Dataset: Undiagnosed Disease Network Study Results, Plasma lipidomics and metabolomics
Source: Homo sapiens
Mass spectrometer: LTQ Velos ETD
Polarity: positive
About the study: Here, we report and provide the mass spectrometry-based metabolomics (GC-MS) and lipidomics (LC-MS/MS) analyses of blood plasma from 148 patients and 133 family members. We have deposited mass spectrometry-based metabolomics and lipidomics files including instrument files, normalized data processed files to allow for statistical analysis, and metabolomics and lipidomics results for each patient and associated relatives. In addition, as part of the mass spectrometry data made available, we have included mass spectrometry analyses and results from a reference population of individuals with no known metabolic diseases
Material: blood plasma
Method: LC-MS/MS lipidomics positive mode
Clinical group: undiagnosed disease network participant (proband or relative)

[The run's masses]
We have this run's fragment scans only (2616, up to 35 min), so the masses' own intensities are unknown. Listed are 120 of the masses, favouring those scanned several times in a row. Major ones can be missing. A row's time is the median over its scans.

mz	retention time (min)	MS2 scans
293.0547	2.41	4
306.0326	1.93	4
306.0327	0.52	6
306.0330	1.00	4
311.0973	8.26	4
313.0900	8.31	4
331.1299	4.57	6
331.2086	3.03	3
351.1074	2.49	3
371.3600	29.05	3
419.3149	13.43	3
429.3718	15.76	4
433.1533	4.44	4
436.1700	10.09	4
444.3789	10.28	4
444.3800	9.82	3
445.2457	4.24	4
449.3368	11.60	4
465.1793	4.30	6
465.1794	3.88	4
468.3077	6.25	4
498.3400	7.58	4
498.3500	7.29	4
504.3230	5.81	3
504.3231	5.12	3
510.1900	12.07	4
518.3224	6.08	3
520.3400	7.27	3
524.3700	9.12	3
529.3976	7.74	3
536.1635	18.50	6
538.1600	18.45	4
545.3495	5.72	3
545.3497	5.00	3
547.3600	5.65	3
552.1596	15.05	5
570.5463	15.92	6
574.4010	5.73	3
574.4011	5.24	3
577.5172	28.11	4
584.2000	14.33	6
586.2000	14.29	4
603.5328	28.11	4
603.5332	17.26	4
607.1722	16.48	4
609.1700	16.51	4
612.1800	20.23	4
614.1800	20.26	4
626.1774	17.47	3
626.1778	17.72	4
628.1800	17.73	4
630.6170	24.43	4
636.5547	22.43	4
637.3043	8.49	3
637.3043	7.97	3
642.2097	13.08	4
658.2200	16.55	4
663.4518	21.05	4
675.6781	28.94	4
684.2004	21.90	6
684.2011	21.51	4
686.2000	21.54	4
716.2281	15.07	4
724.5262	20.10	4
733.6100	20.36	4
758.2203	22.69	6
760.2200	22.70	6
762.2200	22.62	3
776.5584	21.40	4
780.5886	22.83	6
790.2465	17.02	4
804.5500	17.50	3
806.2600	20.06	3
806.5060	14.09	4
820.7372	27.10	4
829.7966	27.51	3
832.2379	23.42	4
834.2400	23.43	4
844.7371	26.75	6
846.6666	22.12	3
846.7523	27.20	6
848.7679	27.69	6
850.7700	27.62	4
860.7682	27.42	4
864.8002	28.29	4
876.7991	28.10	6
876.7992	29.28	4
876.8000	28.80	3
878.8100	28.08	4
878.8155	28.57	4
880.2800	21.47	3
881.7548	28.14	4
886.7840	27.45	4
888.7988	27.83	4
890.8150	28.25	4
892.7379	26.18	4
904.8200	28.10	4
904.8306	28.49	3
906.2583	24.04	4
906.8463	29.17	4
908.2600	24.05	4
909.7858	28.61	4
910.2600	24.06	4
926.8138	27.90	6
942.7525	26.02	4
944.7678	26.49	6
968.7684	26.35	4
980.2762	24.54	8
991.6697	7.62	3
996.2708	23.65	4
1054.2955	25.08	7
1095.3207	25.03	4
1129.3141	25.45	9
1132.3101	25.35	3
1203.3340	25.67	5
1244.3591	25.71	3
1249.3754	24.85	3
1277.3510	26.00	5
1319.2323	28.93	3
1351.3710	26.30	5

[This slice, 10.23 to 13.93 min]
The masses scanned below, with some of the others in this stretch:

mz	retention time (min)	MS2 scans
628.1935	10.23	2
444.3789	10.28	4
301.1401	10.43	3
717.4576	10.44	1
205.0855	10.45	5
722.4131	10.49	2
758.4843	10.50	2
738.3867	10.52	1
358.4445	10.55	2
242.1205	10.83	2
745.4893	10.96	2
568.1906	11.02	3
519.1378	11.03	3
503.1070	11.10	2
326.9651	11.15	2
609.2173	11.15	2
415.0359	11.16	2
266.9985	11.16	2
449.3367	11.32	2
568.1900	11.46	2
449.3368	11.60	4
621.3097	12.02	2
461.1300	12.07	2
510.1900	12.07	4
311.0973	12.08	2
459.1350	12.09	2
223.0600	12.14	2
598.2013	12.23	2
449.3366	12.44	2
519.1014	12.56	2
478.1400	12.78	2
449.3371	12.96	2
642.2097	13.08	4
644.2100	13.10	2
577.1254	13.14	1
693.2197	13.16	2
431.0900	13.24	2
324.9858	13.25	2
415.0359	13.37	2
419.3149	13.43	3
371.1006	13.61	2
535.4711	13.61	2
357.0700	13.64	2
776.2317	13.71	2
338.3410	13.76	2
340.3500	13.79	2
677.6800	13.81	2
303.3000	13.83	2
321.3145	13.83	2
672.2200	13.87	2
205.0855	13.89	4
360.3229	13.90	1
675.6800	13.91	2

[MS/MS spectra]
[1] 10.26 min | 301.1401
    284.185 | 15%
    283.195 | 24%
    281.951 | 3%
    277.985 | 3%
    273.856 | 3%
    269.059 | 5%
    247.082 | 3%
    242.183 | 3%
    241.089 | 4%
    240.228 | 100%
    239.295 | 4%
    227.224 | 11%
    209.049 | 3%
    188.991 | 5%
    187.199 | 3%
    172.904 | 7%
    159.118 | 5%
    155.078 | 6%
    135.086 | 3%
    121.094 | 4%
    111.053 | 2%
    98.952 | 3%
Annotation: Ion formula probably C16H22NaO4+. This scan alone may not settle the call.

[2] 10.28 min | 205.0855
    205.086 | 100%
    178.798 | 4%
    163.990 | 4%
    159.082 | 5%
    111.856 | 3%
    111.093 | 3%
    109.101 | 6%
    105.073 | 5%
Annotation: Ion formula probably C12H13O3+.

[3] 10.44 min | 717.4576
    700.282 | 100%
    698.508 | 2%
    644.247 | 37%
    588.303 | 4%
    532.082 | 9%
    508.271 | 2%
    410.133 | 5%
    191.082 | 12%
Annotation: Ion formula probably C42H61N4O6+. This scan alone may not settle the call. Much of the strong signal is not assigned to this ion.

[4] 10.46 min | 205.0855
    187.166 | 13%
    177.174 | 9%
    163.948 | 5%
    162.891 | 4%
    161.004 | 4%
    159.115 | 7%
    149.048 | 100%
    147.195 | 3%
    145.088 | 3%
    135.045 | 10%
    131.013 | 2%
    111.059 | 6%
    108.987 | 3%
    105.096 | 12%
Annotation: Ion formula probably C12H13O3+. This scan alone may not settle the call. Much of the strong signal is not assigned to this ion.

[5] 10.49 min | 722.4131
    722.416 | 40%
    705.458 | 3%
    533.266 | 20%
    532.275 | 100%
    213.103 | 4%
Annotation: Ion formula probably C42H57N3NaO6+. This scan alone may not settle the call.

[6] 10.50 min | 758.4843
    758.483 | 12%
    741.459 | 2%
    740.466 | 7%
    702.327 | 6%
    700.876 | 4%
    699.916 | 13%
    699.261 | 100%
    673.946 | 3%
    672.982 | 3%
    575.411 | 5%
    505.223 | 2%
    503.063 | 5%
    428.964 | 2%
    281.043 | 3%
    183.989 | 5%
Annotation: Ion formula probably C44H64N5O6+. This ion alone may not settle the call. Much of the strong signal is not assigned to this ion.

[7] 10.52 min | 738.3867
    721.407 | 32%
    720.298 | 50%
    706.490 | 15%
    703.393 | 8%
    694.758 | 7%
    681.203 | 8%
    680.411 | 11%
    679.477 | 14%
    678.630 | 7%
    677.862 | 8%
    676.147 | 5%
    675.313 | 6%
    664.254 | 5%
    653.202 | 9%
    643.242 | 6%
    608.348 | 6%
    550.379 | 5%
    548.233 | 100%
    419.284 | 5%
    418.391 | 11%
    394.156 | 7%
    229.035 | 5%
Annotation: Ion formula probably C42H57KN3O6+. This ion alone may not settle the call.

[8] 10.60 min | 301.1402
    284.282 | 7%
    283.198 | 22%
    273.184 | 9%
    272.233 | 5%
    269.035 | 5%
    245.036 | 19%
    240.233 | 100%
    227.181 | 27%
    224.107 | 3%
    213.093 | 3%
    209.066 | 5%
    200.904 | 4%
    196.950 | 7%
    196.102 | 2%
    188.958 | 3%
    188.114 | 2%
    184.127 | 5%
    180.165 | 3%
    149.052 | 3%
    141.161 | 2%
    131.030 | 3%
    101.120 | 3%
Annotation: Ion formula probably C16H22NaO4+. This scan alone may not settle the call.

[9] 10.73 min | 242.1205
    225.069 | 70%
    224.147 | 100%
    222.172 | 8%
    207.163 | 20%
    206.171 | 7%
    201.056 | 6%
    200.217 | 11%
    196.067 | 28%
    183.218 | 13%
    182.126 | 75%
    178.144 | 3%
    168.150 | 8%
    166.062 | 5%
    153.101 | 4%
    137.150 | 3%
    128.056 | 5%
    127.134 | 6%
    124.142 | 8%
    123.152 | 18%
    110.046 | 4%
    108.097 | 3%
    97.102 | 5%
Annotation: Ion formula probably C12H20NO2S+. This scan alone may not settle the call. Much of the strong signal is not assigned to this ion.

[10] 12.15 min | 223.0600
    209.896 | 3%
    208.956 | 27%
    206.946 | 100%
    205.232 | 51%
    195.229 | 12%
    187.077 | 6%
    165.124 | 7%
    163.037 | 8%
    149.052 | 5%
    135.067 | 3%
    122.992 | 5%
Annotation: Reads as siloxane background ion. This scan alone may not settle the call.

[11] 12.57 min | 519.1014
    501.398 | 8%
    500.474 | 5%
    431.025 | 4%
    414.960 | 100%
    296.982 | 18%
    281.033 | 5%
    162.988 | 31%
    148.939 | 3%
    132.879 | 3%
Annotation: Reads as siloxane background ion. This scan alone may not settle the call.

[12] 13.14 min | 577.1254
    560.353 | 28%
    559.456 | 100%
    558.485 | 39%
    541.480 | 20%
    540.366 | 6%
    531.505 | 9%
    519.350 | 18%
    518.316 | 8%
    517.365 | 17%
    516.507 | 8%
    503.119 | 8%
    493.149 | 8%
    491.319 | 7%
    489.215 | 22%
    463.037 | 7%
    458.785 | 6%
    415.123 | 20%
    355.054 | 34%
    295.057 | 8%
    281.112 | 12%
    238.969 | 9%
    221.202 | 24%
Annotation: Reads as siloxane background ion. This scan alone may not settle the call.

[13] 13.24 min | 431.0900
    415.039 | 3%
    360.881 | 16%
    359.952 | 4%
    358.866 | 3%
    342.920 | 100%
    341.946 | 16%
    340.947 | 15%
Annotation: Reads as inorganic or metal-containing ion.

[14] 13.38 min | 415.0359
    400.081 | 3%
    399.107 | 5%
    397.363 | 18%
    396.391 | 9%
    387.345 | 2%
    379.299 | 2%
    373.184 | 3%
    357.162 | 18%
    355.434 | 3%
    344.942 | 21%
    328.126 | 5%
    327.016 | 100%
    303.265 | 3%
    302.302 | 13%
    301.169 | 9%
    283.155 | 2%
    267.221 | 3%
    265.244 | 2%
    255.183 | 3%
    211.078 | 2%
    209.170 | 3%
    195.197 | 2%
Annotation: Reads as inorganic or metal-containing ion. This scan alone may not settle the call.

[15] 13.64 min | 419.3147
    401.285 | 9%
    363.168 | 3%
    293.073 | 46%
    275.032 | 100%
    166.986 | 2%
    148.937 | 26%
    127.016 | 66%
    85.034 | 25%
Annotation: Composition C26H43O4+; not identified further. This scan alone may not settle the call. Much of the strong signal is not assigned to this ion.

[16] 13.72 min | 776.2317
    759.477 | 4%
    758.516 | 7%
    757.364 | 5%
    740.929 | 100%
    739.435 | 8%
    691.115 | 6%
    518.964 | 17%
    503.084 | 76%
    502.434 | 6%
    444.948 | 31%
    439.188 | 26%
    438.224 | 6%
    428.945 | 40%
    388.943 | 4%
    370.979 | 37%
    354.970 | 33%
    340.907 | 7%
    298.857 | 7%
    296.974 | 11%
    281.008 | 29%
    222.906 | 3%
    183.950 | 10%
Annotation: Reads as siloxane background ion. This scan alone may not settle the call.

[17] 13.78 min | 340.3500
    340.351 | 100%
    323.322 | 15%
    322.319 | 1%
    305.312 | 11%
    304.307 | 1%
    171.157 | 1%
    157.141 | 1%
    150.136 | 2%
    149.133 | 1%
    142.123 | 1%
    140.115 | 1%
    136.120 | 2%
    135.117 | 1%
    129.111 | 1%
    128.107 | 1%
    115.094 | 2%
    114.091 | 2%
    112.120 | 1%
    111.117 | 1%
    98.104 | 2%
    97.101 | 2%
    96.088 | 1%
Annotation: Low-mass fragments fit 135.117 C10H15+, 128.107 C7H14NO+, 114.091 C6H12NO+, 111.117 C8H15+, 97.101 C7H13+.

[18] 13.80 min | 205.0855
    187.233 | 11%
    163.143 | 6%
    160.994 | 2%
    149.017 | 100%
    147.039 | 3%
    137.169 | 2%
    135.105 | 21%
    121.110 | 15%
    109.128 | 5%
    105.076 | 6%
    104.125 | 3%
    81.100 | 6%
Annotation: Ion formula probably C12H13O3+. This scan alone may not settle the call. Much of the strong signal is not assigned to this ion.

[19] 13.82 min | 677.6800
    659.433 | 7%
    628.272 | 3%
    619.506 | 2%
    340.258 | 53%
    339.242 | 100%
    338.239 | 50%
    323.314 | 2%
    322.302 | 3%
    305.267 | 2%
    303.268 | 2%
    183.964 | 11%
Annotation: Ion formula probably C44H87N2O2+. The selected precursor is its M+2 isotope peak.

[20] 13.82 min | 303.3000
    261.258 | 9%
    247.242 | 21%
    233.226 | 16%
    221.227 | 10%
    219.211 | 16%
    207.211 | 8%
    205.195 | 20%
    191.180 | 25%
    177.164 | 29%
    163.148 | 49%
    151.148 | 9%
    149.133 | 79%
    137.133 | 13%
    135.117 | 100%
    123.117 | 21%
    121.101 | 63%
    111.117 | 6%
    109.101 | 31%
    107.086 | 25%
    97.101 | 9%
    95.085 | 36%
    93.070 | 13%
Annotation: Low-mass fragments fit 97.101 C7H13+, 95.085 C7H11+, 93.070 C7H9+. Tentative formulas, best first: C17H39N2O2+, score 0.21.

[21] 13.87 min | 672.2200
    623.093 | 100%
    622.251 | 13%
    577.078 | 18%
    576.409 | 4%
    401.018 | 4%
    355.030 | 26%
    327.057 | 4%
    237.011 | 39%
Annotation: Reads as siloxane background ion. This scan alone may not settle the call.

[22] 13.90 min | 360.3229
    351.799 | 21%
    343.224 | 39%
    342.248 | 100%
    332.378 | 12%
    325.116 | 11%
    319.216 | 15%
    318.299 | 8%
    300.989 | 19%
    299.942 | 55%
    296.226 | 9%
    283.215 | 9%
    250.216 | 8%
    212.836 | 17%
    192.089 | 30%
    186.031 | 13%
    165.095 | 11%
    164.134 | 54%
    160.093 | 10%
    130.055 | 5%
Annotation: Ion formula probably C22H43NNaO+. This ion alone may not settle the call.

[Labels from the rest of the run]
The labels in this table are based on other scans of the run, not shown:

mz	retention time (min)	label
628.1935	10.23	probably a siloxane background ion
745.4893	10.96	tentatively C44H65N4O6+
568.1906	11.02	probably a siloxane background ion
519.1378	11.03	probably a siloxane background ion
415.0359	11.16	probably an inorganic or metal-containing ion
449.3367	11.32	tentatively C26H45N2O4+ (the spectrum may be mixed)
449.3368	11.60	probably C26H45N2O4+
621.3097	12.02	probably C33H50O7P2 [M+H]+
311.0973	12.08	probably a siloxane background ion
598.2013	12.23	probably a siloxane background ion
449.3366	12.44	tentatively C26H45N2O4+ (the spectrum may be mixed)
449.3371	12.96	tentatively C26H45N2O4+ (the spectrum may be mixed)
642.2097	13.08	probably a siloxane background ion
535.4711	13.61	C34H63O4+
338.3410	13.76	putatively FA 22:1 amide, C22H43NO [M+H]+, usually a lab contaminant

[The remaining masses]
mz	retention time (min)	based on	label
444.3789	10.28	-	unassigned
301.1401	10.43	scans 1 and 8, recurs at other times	tentatively C16H22NaO4+ (perhaps background, or a peak's tail)
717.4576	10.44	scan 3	tentatively C42H61N4O6+ (the spectrum may be mixed)
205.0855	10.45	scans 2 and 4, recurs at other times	tentatively C12H13O3+ (perhaps background, or a peak's tail)
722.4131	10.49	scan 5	tentatively C42H57N3NaO6+
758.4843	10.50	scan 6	tentatively C44H64N5O6+ (the spectrum may be mixed)
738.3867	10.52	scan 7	tentatively C42H57KN3O6+
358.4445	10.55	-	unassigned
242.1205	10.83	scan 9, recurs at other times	tentatively C12H20NO2S+ (the spectrum may be mixed) (perhaps background, or a peak's tail)
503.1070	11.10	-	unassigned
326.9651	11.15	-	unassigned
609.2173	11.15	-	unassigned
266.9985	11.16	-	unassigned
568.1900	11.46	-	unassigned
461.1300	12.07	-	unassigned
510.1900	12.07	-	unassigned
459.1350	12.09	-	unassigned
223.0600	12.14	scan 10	probably a siloxane background ion
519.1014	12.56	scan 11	probably a siloxane background ion
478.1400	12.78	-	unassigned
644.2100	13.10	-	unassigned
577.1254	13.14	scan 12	probably a siloxane background ion
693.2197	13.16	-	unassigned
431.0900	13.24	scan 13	probably an inorganic or metal-containing ion
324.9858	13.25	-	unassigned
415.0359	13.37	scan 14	probably an inorganic or metal-containing ion
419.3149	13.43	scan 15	probably C26H43O4+ (the spectrum may be mixed)
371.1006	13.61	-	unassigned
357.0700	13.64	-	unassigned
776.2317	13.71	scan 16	probably a siloxane background ion
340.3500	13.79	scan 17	unassigned
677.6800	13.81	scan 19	perhaps an isotope peak of C44H87N2O2+
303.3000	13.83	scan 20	unassigned
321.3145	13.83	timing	probably [M+H-NH3]+ of the molecule that gives 338.3410 (putatively FA 22:1 amide), usually a lab contaminant
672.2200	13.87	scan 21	probably a siloxane background ion
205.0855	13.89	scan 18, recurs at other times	tentatively C12H13O3+ (the spectrum may be mixed) (perhaps background, or a peak's tail)
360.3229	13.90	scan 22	tentatively C22H43NNaO+
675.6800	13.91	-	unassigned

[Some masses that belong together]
- At 13.76 min, 2 masses probably come from one molecule, putatively FA 22:1 amide (C22H43NO), usually a lab contaminant: 338.3410 [M+H]+ and 321.3145 [M+H-NH3]+.